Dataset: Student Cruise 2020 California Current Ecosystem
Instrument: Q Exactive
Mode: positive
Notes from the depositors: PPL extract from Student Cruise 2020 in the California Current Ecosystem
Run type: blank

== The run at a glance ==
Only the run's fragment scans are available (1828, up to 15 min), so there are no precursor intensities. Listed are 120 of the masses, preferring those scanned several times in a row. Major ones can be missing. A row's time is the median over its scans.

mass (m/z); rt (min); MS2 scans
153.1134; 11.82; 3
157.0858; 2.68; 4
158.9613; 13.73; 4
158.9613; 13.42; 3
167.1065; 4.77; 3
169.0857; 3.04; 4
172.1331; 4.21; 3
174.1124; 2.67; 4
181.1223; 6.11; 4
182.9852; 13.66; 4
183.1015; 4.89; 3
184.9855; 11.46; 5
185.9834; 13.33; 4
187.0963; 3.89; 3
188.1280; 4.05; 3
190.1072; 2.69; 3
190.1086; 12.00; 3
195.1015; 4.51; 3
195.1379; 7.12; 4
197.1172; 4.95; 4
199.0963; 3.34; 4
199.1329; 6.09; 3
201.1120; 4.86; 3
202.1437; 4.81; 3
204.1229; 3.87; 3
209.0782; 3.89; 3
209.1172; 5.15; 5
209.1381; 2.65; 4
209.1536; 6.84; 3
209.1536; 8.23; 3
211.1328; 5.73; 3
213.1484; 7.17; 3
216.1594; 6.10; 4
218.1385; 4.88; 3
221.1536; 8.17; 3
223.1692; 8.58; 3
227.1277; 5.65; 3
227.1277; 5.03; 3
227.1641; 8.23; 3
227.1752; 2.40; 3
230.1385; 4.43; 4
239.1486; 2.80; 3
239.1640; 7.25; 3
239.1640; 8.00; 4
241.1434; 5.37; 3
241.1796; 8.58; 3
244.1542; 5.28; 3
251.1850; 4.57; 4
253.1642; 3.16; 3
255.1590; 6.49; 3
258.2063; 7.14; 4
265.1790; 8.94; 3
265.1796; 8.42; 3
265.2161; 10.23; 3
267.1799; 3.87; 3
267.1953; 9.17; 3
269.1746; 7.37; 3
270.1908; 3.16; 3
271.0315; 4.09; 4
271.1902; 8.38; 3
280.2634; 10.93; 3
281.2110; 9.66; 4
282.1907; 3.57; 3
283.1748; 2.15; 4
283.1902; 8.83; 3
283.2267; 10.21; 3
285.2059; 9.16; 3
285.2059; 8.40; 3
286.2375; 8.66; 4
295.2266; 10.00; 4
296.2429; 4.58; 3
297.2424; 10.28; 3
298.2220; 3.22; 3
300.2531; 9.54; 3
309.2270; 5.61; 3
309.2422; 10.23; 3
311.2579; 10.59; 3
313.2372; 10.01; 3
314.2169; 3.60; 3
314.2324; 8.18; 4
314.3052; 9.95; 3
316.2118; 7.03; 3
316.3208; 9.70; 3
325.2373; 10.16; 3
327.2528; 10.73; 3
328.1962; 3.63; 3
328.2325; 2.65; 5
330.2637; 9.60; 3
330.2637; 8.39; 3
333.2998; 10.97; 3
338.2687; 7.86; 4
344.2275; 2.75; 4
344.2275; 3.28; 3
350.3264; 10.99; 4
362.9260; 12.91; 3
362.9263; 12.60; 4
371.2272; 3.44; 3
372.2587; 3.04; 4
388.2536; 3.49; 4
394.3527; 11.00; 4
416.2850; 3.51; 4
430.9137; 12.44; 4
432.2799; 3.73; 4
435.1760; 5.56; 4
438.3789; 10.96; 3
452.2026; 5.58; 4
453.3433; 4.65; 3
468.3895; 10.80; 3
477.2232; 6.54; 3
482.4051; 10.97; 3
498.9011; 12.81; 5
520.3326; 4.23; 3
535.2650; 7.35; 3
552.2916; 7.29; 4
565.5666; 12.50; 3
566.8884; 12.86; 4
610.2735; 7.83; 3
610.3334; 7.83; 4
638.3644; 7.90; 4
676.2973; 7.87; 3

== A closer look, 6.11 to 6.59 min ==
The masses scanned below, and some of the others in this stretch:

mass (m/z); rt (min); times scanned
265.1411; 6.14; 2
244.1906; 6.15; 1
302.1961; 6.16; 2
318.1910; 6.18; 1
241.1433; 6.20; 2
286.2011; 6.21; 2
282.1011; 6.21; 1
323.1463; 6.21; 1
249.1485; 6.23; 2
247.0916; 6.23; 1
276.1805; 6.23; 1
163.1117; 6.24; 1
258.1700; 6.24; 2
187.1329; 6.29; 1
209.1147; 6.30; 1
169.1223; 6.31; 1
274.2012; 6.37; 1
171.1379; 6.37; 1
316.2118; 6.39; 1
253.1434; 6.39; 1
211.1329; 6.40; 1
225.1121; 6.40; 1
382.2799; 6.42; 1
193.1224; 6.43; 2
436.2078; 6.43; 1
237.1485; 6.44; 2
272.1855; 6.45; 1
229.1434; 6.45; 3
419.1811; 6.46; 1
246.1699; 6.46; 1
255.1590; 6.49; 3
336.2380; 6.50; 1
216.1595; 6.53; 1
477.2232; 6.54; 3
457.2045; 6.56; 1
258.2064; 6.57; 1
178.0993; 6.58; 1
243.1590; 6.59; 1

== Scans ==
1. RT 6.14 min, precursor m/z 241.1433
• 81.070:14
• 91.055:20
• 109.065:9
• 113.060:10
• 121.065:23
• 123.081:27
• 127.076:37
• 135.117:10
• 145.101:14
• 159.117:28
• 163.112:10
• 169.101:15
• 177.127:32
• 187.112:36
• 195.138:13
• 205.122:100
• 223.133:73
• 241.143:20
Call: Ion formula C13H21O4+; adduct and structure open. Estimated probability 1.00.
Annotated peaks:
- 81.070 C6H9+ loss of C7H12O4
- 91.055 C7H7+ loss of C6H14O4
- 109.065 C7H9O+ loss of C6H12O3
- 113.060 C6H9O2+ loss of C7H12O2
- 121.065 C8H9O+ loss of C5H12O3
- 123.081 C8H11O+ loss of C5H10O3
- 127.076 C7H11O2+ loss of C6H10O2
- 135.117 C10H15+ loss of C3H6O4
- 145.101 C11H13+
- 159.117 C12H15+
- 163.112 C11H15O+ loss of C2H6O3
- 169.101 C13H13+
- 177.127 C12H17O+ loss of CH2O2 + H2O
- 187.112 C13H15O+ loss of 3 H2O
- 195.138 C12H19O2+ loss of CH2O2
- 205.122 C13H17O2+ loss of 2 H2O
- 223.133 C13H19O3+ loss of H2O
- 241.143 C13H21O4+ (precursor)

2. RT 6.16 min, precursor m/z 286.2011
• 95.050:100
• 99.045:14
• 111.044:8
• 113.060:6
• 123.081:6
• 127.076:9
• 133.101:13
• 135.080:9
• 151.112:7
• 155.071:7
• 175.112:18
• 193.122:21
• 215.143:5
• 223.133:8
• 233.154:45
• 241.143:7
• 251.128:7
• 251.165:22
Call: Likely formula C15H24O4 ([M+NH4]+, ion C15H28NO4+). Estimated probability 0.98.
Annotated peaks:
- 95.050 C6H7O+ loss of C9H21NO3
- 99.045 C5H7O2+ loss of C10H21NO2
- 111.044 C6H7O2+ loss of C9H21NO2
- 113.060 C6H9O2+ loss of C9H19NO2
- 123.081 C8H11O+ loss of C7H17NO3
- 127.076 C7H11O2+ loss of C8H17NO2
- 133.101 C10H13+
- 135.080 C9H11O+
- 151.112 C10H15O+ loss of C5H13NO3
- 155.071 C8H11O3+ loss of C7H17NO
- 175.112 C12H15O+
- 193.122 C12H17O2+
- 215.143 C15H19O+
- 223.133 C13H19O3+
- 233.154 C15H21O2+ loss of 2 H2O + NH3
- 241.143 C13H21O4+ loss of C2H7N
- 251.165 C15H23O3+ loss of H2O + NH3

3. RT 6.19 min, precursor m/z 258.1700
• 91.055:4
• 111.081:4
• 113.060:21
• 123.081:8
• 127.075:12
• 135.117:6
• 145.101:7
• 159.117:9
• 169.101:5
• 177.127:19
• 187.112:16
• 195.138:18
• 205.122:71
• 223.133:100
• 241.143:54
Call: Likely formula C13H20O4 ([M+NH4]+, ion C13H24NO4+). Estimated probability 0.97.
Annotated peaks:
- 91.055 C7H7+
- 111.081 C7H11O+ loss of C6H13NO3
- 113.060 C6H9O2+ loss of C7H15NO2
- 123.081 C8H11O+ loss of C5H13NO3
- 127.075 C7H11O2+ loss of C6H13NO2
- 135.117 C10H15+ loss of C3H9NO4
- 145.101 C11H13+
- 159.117 C12H15+
- 169.101 C13H13+
- 177.127 C12H17O+
- 187.112 C13H15O+
- 195.138 C12H19O2+ loss of CH5NO2
- 205.122 C13H17O2+ loss of 2 H2O + NH3
- 223.133 C13H19O3+ loss of H2O + NH3
- 241.143 C13H21O4+ loss of NH3

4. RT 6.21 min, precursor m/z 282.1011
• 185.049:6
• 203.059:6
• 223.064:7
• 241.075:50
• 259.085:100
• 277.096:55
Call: Reads as metal adduct ion. Estimated probability 0.75.

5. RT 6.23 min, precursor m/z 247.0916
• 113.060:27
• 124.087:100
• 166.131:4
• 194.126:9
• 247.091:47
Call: Fragments with one fitting formula: 124.087 C6H10N3+, 113.060 C6H9O2+.

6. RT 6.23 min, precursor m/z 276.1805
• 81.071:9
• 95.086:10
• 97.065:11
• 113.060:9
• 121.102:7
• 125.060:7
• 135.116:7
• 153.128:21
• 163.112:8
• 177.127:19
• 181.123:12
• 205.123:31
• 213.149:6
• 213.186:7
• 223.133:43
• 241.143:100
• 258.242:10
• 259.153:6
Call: Likely formula C13H22O5 ([M+NH4]+, ion C13H26NO5+). Estimated probability 0.98.
Annotated peaks:
- 81.071 C6H9+ loss of C7H17NO5
- 95.086 C7H11+ loss of C6H15NO5
- 97.065 C6H9O+ loss of C7H17NO4
- 113.060 C6H9O2+ loss of C7H17NO3
- 125.060 C7H9O2+
- 135.116 C10H15+
- 153.128 C10H17O+ loss of C3H9NO4
- 163.112 C11H15O+
- 177.127 C12H17O+
- 181.123 C11H17O2+
- 205.123 C13H17O2+
- 213.149 C12H21O3+ loss of CH5NO2
- 223.133 C13H19O3+ loss of 2 H2O + NH3
- 241.143 C13H21O4+ loss of H2O + NH3

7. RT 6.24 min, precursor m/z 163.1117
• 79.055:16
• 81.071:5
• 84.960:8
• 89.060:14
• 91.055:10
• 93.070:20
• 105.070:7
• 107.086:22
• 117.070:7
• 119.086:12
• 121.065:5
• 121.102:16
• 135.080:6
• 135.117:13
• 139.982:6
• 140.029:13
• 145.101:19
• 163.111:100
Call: Ion formula C11H15O+; adduct and structure open. Estimated probability 1.00.
Annotated peaks:
- 79.055 C6H7+ loss of C5H8O
- 81.071 C6H9+ loss of C5H6O
- 91.055 C7H7+ loss of C4H8O
- 93.070 C7H9+ loss of C4H6O
- 105.070 C8H9+ loss of C3H6O
- 107.086 C8H11+ loss of C3H4O
- 117.070 C9H9+ loss of C2H6O
- 119.086 C9H11+ loss of C2H4O
- 121.065 C8H9O+ loss of C3H6
- 135.080 C9H11O+ loss of C2H4
- 135.117 C10H15+ loss of CO
- 145.101 C11H13+ loss of H2O
- 163.111 C11H15O+ (precursor)

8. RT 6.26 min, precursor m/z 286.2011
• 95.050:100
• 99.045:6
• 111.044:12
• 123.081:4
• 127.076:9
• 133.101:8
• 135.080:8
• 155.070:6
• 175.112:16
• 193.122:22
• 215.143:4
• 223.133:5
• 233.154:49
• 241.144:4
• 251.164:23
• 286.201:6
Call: Likely formula C15H24O4 ([M+NH4]+, ion C15H28NO4+). Estimated probability 0.98.
Annotated peaks:
- 95.050 C6H7O+ loss of C9H21NO3
- 99.045 C5H7O2+ loss of C10H21NO2
- 111.044 C6H7O2+ loss of C9H21NO2
- 123.081 C8H11O+ loss of C7H17NO3
- 127.076 C7H11O2+ loss of C8H17NO2
- 133.101 C10H13+
- 135.080 C9H11O+
- 155.070 C8H11O3+ loss of C7H17NO
- 175.112 C12H15O+
- 193.122 C12H17O2+
- 215.143 C15H19O+
- 223.133 C13H19O3+
- 233.154 C15H21O2+ loss of 2 H2O + NH3
- 241.144 C13H21O4+ loss of C2H7N
- 251.164 C15H23O3+ loss of H2O + NH3
- 286.201 C15H28NO4+ (precursor)

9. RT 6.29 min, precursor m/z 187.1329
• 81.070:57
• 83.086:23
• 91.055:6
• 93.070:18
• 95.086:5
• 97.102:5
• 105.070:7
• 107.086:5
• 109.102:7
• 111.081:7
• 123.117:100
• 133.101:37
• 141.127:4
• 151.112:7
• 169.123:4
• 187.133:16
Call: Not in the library, but it fragments like 3-hydroxy-8-undecenoic acid (CCC=CCCCCC(O)CC(=O)O) offset by -14.0157 = -CH2. Formula C10H18O3, [M+H]+. The formula is firmer than the structure.
Annotated peaks:
- 81.070 C6H9+ loss of C4H10O3
- 83.086 C6H11+ loss of C4H8O3
- 91.055 C7H7+
- 93.070 C7H9+
- 95.086 C7H11+ loss of C3H8O3
- 97.102 C7H13+ loss of C3H6O3
- 105.070 C8H9+
- 107.086 C8H11+
- 109.102 C8H13+ loss of C2H6O3
- 123.117 C9H15+ loss of CH2O2 + H2O
- 133.101 C10H13+ loss of 3 H2O
- 141.127 C9H17O+ loss of CH2O2
- 151.112 C10H15O+ loss of 2 H2O
- 169.123 C10H17O2+ loss of H2O
- 187.133 C10H19O3+ (precursor)

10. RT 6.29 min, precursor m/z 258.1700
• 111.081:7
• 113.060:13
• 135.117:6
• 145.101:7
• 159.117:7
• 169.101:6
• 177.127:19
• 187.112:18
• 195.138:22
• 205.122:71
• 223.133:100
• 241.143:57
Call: Likely formula C13H20O4 ([M+NH4]+, ion C13H24NO4+). Estimated probability 0.98.
Annotated peaks:
- 111.081 C7H11O+ loss of C6H13NO3
- 113.060 C6H9O2+ loss of C7H15NO2
- 135.117 C10H15+ loss of C3H9NO4
- 145.101 C11H13+
- 159.117 C12H15+
- 169.101 C13H13+
- 177.127 C12H17O+
- 187.112 C13H15O+
- 195.138 C12H19O2+ loss of CH5NO2
- 205.122 C13H17O2+ loss of 2 H2O + NH3
- 223.133 C13H19O3+ loss of H2O + NH3
- 241.143 C13H21O4+ loss of NH3

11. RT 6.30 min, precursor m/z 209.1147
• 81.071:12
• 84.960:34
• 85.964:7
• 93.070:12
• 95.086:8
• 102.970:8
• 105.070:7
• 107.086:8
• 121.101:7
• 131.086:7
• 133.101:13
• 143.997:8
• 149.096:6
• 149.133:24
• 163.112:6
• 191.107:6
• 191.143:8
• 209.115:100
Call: Elutes with scan 9, and together they fit one molecule, C10H18O3, as [M+H]+ there and [M+Na]+ here. That would make the ion C10H18NaO3+.
Annotated peaks:
- 81.071 C6H9+ loss of C4H9NaO3
- 93.070 C7H9+
- 95.086 C7H11+ loss of C3H7NaO3
- 105.070 C8H9+
- 107.086 C8H11+
- 131.086 C10H11+
- 133.101 C10H13+
- 149.096 C10H13O+
- 209.115 C10H18NaO3+ (precursor)
Structure candidates for C10H18O3 [M+Na]+, most likely first:
- 10-oxocapric acid, O=CCCCCCCCCC(=O)O: 0.04
- Epomediol, CC1(C)OC2(C)C(O)CC1CC2O: 0.04
- 9-oxo capric acid, CC(=O)CCCCCCCC(=O)O: 0.03
- something else: 0.89

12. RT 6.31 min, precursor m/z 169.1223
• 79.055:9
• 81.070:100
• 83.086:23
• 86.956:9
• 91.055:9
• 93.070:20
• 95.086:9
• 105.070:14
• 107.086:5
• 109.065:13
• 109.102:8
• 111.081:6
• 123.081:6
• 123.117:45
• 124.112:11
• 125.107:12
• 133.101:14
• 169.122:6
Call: Comes out with scan 9, and together they fit one molecule, C10H18O3, as [M+H]+ there and [M+H-H2O]+ here. So this ion is probably C10H17O2+.
Annotated peaks:
- 79.055 C6H7+ loss of C4H10O2
- 81.070 C6H9+ loss of C4H8O2
- 83.086 C6H11+ loss of C4H6O2
- 91.055 C7H7+
- 93.070 C7H9+ loss of C3H8O2
- 95.086 C7H11+ loss of C3H6O2
- 105.070 C8H9+
- 107.086 C8H11+ loss of C2H6O2
- 109.065 C7H9O+ loss of C3H8O
- 109.102 C8H13+ loss of C2H4O2
- 111.081 C7H11O+ loss of C3H6O
- 123.081 C8H11O+ loss of C2H6O
- 123.117 C9H15+ loss of CH2O2
- 133.101 C10H13+ loss of 2 H2O
- 169.122 C10H17O2+ (precursor)
Structure candidates for C10H16O2 [M+H]+, most likely first:
- Chrysanthemic acid, CC(C)=CC1C(C(=O)O)C1(C)C: 0.05
- CC1COC(=O)C2C(C)CCC12: 0.05
- something else: 0.90

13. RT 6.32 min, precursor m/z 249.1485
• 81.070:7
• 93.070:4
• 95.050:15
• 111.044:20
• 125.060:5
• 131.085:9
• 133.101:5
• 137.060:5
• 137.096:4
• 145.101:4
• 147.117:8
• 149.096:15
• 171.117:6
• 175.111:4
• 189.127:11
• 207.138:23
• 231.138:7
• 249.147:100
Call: Losses from the precursor: H2O to 231.138, C2H2O to 207.138, C2H4O2 to 189.127. Fragments with one fitting formula: 145.101 C11H13+, 133.101 C10H13+, 131.085 C10H11+, 125.060 C7H9O2+, 111.044 C6H7O2+, 95.050 C6H7O+, 93.070 C7H9+, 81.070 C6H9+.

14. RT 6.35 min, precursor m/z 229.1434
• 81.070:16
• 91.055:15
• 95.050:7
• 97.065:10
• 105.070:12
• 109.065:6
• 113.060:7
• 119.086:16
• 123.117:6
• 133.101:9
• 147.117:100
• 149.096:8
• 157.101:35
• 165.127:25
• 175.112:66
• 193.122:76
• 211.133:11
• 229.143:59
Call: Ion formula C12H21O4+; adduct and structure open. Estimated probability 1.00.
Annotated peaks:
- 81.070 C6H9+ loss of C6H12O4
- 91.055 C7H7+
- 95.050 C6H7O+ loss of C6H14O3
- 97.065 C6H9O+ loss of C6H12O3
- 105.070 C8H9+
- 109.065 C7H9O+ loss of C5H12O3
- 113.060 C6H9O2+ loss of C6H12O2
- 119.086 C9H11+
- 123.117 C9H15+ loss of C3H6O4
- 133.101 C10H13+
- 147.117 C11H15+
- 149.096 C10H13O+
- 157.101 C12H13+
- 165.127 C11H17O+ loss of CH2O2 + H2O
- 175.112 C12H15O+ loss of 3 H2O
- 193.122 C12H17O2+ loss of 2 H2O
- 211.133 C12H19O3+ loss of H2O
- 229.143 C12H21O4+ (precursor)

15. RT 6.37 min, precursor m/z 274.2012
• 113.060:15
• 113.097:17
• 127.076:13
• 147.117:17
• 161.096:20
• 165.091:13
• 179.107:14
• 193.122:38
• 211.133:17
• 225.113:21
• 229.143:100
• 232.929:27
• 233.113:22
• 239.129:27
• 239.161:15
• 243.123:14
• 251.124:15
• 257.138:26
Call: Likely formula C14H24O4 ([M+NH4]+, ion C14H28NO4+). Estimated probability 0.94.
Annotated peaks:
- 113.060 C6H9O2+ loss of C8H19NO2
- 113.097 C7H13O+ loss of C7H15NO3
- 127.076 C7H11O2+ loss of C7H17NO2
- 147.117 C11H15+
- 161.096 C11H13O+
- 179.107 C11H15O2+
- 193.122 C12H17O2+
- 211.133 C12H19O3+
- 229.143 C12H21O4+ loss of C2H7N

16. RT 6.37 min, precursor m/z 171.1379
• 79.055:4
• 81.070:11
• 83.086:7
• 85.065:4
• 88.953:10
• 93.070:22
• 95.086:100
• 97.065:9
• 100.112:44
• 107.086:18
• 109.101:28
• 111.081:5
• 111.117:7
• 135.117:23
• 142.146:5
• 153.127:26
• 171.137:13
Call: Likely formula C10H18O2 ([M+H]+, ion C10H19O2+). Estimated probability 0.98.
Annotated peaks:
- 79.055 C6H7+
- 81.070 C6H9+ loss of C4H10O2
- 83.086 C6H11+ loss of C4H8O2
- 85.065 C5H9O+ loss of C5H10O
- 93.070 C7H9+
- 95.086 C7H11+ loss of C3H8O2
- 97.065 C6H9O+ loss of C4H10O
- 107.086 C8H11+
- 109.101 C8H13+ loss of C2H6O2
- 111.081 C7H11O+ loss of C3H8O
- 111.117 C8H15+ loss of C2H4O2
- 135.117 C10H15+ loss of 2 H2O
- 153.127 C10H17O+ loss of H2O
- 171.137 C10H19O2+ (precursor)
Structure candidates for C10H18O2 [M+H]+, most likely first:
- 3-propan-2-ylheptane-2,6-dione, CC(=O)CCC(C(C)=O)C(C)C: 0.21
- delta-Decalactone, CCCCCC1CCCC(=O)O1: 0.08
- decane-2,9-dione, CC(=O)CCCCCCC(C)=O: 0.04
- something else: 0.67

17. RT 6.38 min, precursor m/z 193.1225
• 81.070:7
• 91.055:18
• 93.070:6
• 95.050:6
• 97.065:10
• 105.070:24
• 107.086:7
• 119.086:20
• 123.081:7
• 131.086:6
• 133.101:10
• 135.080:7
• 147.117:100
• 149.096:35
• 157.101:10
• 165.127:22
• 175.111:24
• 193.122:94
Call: Ion formula C12H17O2+; adduct and structure open. Estimated probability 1.00.
Annotated peaks:
- 81.070 C6H9+ loss of C6H8O2
- 91.055 C7H7+ loss of C5H10O2
- 93.070 C7H9+ loss of C5H8O2
- 95.050 C6H7O+ loss of C6H10O
- 97.065 C6H9O+ loss of C6H8O
- 105.070 C8H9+ loss of C4H8O2
- 107.086 C8H11+ loss of C4H6O2
- 119.086 C9H11+ loss of C3H6O2
- 123.081 C8H11O+ loss of C4H6O
- 131.086 C10H11+ loss of C2H6O2
- 133.101 C10H13+ loss of C2H4O2
- 135.080 C9H11O+ loss of C3H6O
- 147.117 C11H15+ loss of CH2O2
- 149.096 C10H13O+ loss of C2H4O
- 157.101 C12H13+ loss of 2 H2O
- 165.127 C11H17O+ loss of CO
- 175.111 C12H15O+ loss of H2O
- 193.122 C12H17O2+ (precursor)

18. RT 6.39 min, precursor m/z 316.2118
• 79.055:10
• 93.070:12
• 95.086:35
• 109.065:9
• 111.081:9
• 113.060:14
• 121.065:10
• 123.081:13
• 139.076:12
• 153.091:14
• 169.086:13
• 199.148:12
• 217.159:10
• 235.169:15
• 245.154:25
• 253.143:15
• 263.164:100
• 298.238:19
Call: Likely formula C16H26O5 ([M+NH4]+, ion C16H30NO5+). Estimated probability 0.98.
Annotated peaks:
- 79.055 C6H7+
- 93.070 C7H9+
- 95.086 C7H11+
- 109.065 C7H9O+
- 111.081 C7H11O+
- 113.060 C6H9O2+
- 121.065 C8H9O+
- 123.081 C8H11O+ loss of C8H19NO4
- 139.076 C8H11O2+ loss of C8H19NO3
- 153.091 C9H13O2+ loss of C7H17NO3
- 169.086 C9H13O3+ loss of C7H17NO2
- 199.148 C15H19+
- 217.159 C15H21O+
- 245.154 C16H21O2+
- 263.164 C16H23O3+ loss of 2 H2O + NH3

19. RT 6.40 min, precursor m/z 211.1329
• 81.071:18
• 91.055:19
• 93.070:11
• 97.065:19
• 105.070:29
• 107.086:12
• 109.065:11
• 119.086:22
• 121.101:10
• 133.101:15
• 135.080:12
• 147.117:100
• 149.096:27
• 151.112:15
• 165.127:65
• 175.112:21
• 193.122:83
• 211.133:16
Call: Ion formula C12H19O3+; adduct and structure open. Estimated probability 1.00.
Annotated peaks:
- 81.071 C6H9+ loss of C6H10O3
- 91.055 C7H7+ loss of C5H12O3
- 93.070 C7H9+ loss of C5H10O3
- 97.065 C6H9O+ loss of C6H10O2
- 105.070 C8H9+ loss of C4H10O3
- 107.086 C8H11+ loss of C4H8O3
- 109.065 C7H9O+ loss of C5H10O2
- 119.086 C9H11+ loss of C3H8O3
- 133.101 C10H13+ loss of C2H6O3
- 135.080 C9H11O+ loss of C3H8O2
- 147.117 C11H15+ loss of CH2O2 + H2O
- 149.096 C10H13O+ loss of C2H6O2
- 151.112 C10H15O+ loss of C2H4O2
- 165.127 C11H17O+ loss of CH2O2
- 175.112 C12H15O+ loss of 2 H2O
- 193.122 C12H17O2+ loss of H2O
- 211.133 C12H19O3+ (precursor)

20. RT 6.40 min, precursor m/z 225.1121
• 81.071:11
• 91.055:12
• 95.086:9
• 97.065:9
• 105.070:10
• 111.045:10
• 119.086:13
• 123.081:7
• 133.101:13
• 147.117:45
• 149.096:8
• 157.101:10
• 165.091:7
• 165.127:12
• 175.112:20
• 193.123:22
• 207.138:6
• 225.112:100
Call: Ion formula C12H17O4+; adduct and structure open. Estimated probability 0.99.
Annotated peaks:
- 81.071 C6H9+ loss of C6H8O4
- 91.055 C7H7+ loss of C5H10O4
- 95.086 C7H11+ loss of C5H6O4
- 97.065 C6H9O+ loss of C6H8O3
- 105.070 C8H9+ loss of C4H8O4
- 111.045 C6H7O2+ loss of C6H10O2
- 119.086 C9H11+ loss of C3H6O4
- 123.081 C8H11O+ loss of C4H6O3
- 133.101 C10H13+ loss of C2H4O4
- 147.117 C11H15+ loss of CH2O4
- 149.096 C10H13O+ loss of C2H4O3
- 165.091 C10H13O2+ loss of C2H4O2
- 225.112 C12H17O4+ (precursor)

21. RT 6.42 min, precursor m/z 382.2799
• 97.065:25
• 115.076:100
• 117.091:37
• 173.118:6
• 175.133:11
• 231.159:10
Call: Likely formula C18H36O7 ([M+NH4]+, ion C18H40NO7+). Estimated probability 0.99. Likely class: Organooxygen compounds.
Annotated peaks:
- 97.065 C6H9O+
- 115.076 C6H11O2+
- 117.091 C6H13O2+
- 173.118 C9H17O3+
- 175.133 C9H19O3+
Structure candidates for C18H36O7 [M+NH4]+, most likely first:
- CC(O)COC(C)COC(C)COC(C)COC(C)COCC1CO1 (in silico): 0.07
- CC(O)COC(C)COCC(C)OCC(C)OCC1COC(C)(C)O1: 0.04
- CC(=O)COCC(C)OCC(C)OCC(C)OCC(C)OCC(C)O (in silico): 0.03
- something else: 0.86

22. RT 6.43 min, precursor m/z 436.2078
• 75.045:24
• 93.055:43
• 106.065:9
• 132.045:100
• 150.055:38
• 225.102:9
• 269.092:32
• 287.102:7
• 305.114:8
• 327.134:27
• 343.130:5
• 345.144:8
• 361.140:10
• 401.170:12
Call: Ion formula C21H30N3O7+; adduct and structure open. Another ion of the same compound would help confirm this. Estimated probability 0.91.
Annotated peaks:
- 75.045 C3H7O2+
- 93.055 C3H9O3+
- 106.065 C7H8N+
- 132.045 C8H6NO+
- 150.055 C8H8NO2+
- 225.102 C14H13N2O+
- 305.114 C15H17N2O5+ loss of C6H13NO2
- 343.130 C18H19N2O5+
- 361.140 C18H21N2O6+ loss of C3H9NO

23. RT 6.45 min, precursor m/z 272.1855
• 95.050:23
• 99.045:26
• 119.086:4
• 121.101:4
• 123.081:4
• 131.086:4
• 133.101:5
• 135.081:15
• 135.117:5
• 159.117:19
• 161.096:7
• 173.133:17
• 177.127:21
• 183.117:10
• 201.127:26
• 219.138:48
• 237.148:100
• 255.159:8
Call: Likely formula C14H22O4 ([M+NH4]+, ion C14H26NO4+). Estimated probability 0.96.
Annotated peaks:
- 95.050 C6H7O+ loss of C8H19NO3
- 99.045 C5H7O2+ loss of C9H19NO2
- 119.086 C9H11+
- 123.081 C8H11O+ loss of C6H15NO3
- 131.086 C10H11+
- 133.101 C10H13+
- 135.081 C9H11O+
- 135.117 C10H15+ loss of C4H11NO4
- 159.117 C12H15+
- 161.096 C11H13O+
- 173.133 C13H17+
- 177.127 C12H17O+
- 183.117 C14H15+
- 201.127 C14H17O+
- 219.138 C14H19O2+ loss of 2 H2O + NH3
- 237.148 C14H21O3+ loss of H2O + NH3
- 255.159 C14H23O4+ loss of NH3

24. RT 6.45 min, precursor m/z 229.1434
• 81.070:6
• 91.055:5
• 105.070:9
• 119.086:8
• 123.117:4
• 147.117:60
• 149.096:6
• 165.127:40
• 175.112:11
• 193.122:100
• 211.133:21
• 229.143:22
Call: Ion formula C12H21O4+; adduct and structure open. Estimated probability 1.00.
Annotated peaks:
- 81.070 C6H9+ loss of C6H12O4
- 91.055 C7H7+
- 105.070 C8H9+
- 119.086 C9H11+
- 123.117 C9H15+ loss of C3H6O4
- 147.117 C11H15+
- 149.096 C10H13O+
- 165.127 C11H17O+ loss of CH2O2 + H2O
- 175.112 C12H15O+ loss of 3 H2O
- 193.122 C12H17O2+ loss of 2 H2O
- 211.133 C12H19O3+ loss of H2O
- 229.143 C12H21O4+ (precursor)

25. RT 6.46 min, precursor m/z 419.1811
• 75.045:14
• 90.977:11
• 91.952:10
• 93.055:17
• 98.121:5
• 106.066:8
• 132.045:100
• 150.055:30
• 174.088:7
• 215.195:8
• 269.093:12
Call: Likely formula C21H26N2O7 ([M+H]+, ion C21H27N2O7+). Estimated probability 0.90. Likely class: Carboxylic acids and derivatives.
Annotated peaks:
- 75.045 C3H7O2+
- 93.055 C3H9O3+
- 106.066 C7H8N+
- 132.045 C8H6NO+
- 150.055 C8H8NO2+
- 269.093 C15H13N2O3+ loss of C6H14O4

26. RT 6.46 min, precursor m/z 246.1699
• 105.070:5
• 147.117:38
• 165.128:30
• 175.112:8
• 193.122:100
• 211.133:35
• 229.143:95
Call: Likely the lipid FA 12:2;O2 (C12H20O4, [M+NH4]+). Estimated probability 0.70.
Annotated peaks:
- 105.070 C8H9+
- 147.117 C11H15+
- 165.128 C11H17O+
- 175.112 C12H15O+
- 193.122 C12H17O2+ loss of 2 H2O + NH3
- 211.133 C12H19O3+ loss of H2O + NH3
- 229.143 C12H21O4+ loss of NH3

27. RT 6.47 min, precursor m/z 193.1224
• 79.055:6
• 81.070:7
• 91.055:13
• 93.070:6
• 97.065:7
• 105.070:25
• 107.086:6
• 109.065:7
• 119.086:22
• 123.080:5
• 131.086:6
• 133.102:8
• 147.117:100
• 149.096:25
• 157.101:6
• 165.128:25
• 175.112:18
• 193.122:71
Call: Ion formula C12H17O2+; adduct and structure open. May be an in-source fragment. Estimated probability 1.00.
Annotated peaks:
- 79.055 C6H7+ loss of C6H10O2
- 81.070 C6H9+ loss of C6H8O2
- 91.055 C7H7+ loss of C5H10O2
- 93.070 C7H9+ loss of C5H8O2
- 97.065 C6H9O+ loss of C6H8O
- 105.070 C8H9+ loss of C4H8O2
- 107.086 C8H11+ loss of C4H6O2
- 109.065 C7H9O+ loss of C5H8O
- 119.086 C9H11+ loss of C3H6O2
- 123.080 C8H11O+ loss of C4H6O
- 131.086 C10H11+ loss of C2H6O2
- 133.102 C10H13+ loss of C2H4O2
- 147.117 C11H15+ loss of CH2O2
- 149.096 C10H13O+ loss of C2H4O
- 157.101 C12H13+ loss of 2 H2O
- 165.128 C11H17O+ loss of CO
- 175.112 C12H15O+ loss of H2O
- 193.122 C12H17O2+ (precursor)

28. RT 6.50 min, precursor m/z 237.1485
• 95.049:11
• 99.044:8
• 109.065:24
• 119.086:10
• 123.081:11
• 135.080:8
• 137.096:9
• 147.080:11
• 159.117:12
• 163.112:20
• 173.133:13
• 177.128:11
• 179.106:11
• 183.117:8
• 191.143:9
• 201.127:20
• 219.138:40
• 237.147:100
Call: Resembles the [M+H-2H2O]+ spectrum of Dihydroartemisinin (CC1CCC2C(C)C(O)OC3OC4(C)CCC1C32OO4, m/z 249.1485); the precursor differs by -C. That gives C14H21O3+. The formula is firmer than the structure.
Annotated peaks:
- 95.049 C6H7O+ loss of C8H14O2
- 109.065 C7H9O+ loss of C7H12O2
- 119.086 C9H11+ loss of C5H10O3
- 123.081 C8H11O+ loss of C6H10O2
- 135.080 C9H11O+ loss of C5H10O2
- 137.096 C9H13O+ loss of C5H8O2
- 147.080 C10H11O+ loss of C4H10O2
- 159.117 C12H15+ loss of C2H6O3
- 163.112 C11H15O+ loss of C3H6O2
- 173.133 C13H17+ loss of CH2O2 + H2O
- 177.128 C12H17O+ loss of C2H4O2
- 179.106 C11H15O2+ loss of C3H6O
- 191.143 C13H19O+ loss of CH2O2
- 201.127 C14H17O+ loss of 2 H2O
- 219.138 C14H19O2+ loss of H2O
- 237.147 C14H21O3+ (precursor)

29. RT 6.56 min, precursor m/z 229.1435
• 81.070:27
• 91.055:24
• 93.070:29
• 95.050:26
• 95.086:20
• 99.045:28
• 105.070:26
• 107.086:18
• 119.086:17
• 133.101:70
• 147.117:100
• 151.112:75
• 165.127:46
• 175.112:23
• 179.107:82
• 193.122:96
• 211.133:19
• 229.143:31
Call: Likely formula C12H20O4 ([M+H]+, ion C12H21O4+). Estimated probability 0.95.
Annotated peaks:
- 81.070 C6H9+ loss of C6H12O4
- 91.055 C7H7+
- 93.070 C7H9+ loss of C5H12O4
- 95.050 C6H7O+ loss of C6H14O3
- 95.086 C7H11+ loss of C5H10O4
- 99.045 C5H7O2+ loss of C7H14O2
- 105.070 C8H9+
- 107.086 C8H11+ loss of C4H10O4
- 119.086 C9H11+
- 133.101 C10H13+
- 147.117 C11H15+
- 151.112 C10H15O+ loss of C2H6O3
- 165.127 C11H17O+ loss of CH2O2 + H2O
- 175.112 C12H15O+ loss of 3 H2O
- 179.107 C11H15O2+
- 193.122 C12H17O2+ loss of 2 H2O
- 211.133 C12H19O3+ loss of H2O
- 229.143 C12H21O4+ (precursor)

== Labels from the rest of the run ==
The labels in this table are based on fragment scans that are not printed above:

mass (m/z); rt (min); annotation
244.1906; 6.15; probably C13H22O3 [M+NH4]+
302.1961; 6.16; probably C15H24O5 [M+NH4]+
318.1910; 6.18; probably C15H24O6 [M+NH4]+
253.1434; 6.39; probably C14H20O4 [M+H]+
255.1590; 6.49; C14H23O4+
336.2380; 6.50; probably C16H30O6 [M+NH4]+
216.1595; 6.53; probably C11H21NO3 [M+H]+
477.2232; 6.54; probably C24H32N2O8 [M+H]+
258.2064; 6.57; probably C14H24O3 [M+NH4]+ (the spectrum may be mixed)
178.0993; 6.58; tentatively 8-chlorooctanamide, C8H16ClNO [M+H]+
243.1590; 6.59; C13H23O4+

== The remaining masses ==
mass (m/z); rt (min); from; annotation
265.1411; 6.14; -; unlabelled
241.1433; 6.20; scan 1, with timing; probably [M+H-H2O]+ of the molecule that gives 276.1805 (C13H22O5)
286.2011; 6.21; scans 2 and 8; probably C15H24O4 [M+NH4]+
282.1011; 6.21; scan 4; probably a metal adduct ion
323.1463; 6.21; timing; probably [M+Na]+ of the molecule that gives 318.1910 (C15H24O6)
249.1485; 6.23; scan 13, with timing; probably [M+H-2H2O]+ of the molecule that gives 302.1961 (C15H24O5)
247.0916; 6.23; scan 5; unlabelled
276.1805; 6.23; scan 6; probably C13H22O5 [M+NH4]+
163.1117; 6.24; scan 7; C11H15O+
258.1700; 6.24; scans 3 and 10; probably C13H20O4 [M+NH4]+
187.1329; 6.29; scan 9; probably C10H18O3 [M+H]+
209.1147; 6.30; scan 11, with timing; probably [M+Na]+ of the molecule that gives 187.1329 (C10H18O3)
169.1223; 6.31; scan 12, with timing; probably [M+H-H2O]+ of the molecule that gives 187.1329 (C10H18O3)
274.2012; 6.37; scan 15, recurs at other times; probably C14H24O4 [M+NH4]+ (perhaps background, or a peak's tail)
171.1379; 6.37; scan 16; probably C10H18O2 [M+H]+
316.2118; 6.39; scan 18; probably C16H26O5 [M+NH4]+
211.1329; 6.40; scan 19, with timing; probably [M+H-H2O]+ of the molecule that gives 229.1434 (C12H20O4)
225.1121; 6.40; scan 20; C12H17O4+
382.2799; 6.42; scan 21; probably C18H36O7 [M+NH4]+
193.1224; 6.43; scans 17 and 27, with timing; probably [M+H-2H2O]+ of the molecule that gives 229.1434 (C12H20O4)
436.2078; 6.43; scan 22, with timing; probably [M+NH4]+ of the molecule that gives 419.1811 (C21H26N2O7)
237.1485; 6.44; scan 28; C14H21O3+
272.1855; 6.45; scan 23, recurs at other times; probably C14H22O4 [M+NH4]+ (perhaps background, or a peak's tail)
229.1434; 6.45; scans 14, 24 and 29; probably C12H20O4 [M+H]+
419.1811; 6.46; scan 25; probably C21H26N2O7 [M+H]+
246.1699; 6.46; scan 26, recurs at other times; likely FA 12:2;O2, C12H20O4 [M+NH4]+ (perhaps background, or a peak's tail)
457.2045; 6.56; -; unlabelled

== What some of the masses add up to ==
- At 6.16 min, 2 masses probably come from one molecule, C15H24O5: 302.1961 [M+NH4]+ and 249.1485 [M+H-2H2O]+.
- At 6.18 min, 2 masses probably come from one molecule, C15H24O6: 318.1910 [M+NH4]+ and 323.1463 [M+Na]+.
- At 6.23 min, 2 masses probably come from one molecule, C13H22O5: 276.1805 [M+NH4]+ and 241.1433 [M+H-H2O]+.
- At 6.29 min, 3 masses probably come from one molecule, C10H18O3: 187.1329 [M+H]+, 209.1147 [M+Na]+ and 169.1223 [M+H-H2O]+.
- At 6.45 min, 3 masses probably come from one molecule, C12H20O4: 229.1434 [M+H]+, 211.1329 [M+H-H2O]+ and 193.1224 [M+H-2H2O]+.
- At 6.46 min, 2 masses probably come from one molecule, C21H26N2O7: 419.1811 [M+H]+ and 436.2078 [M+NH4]+.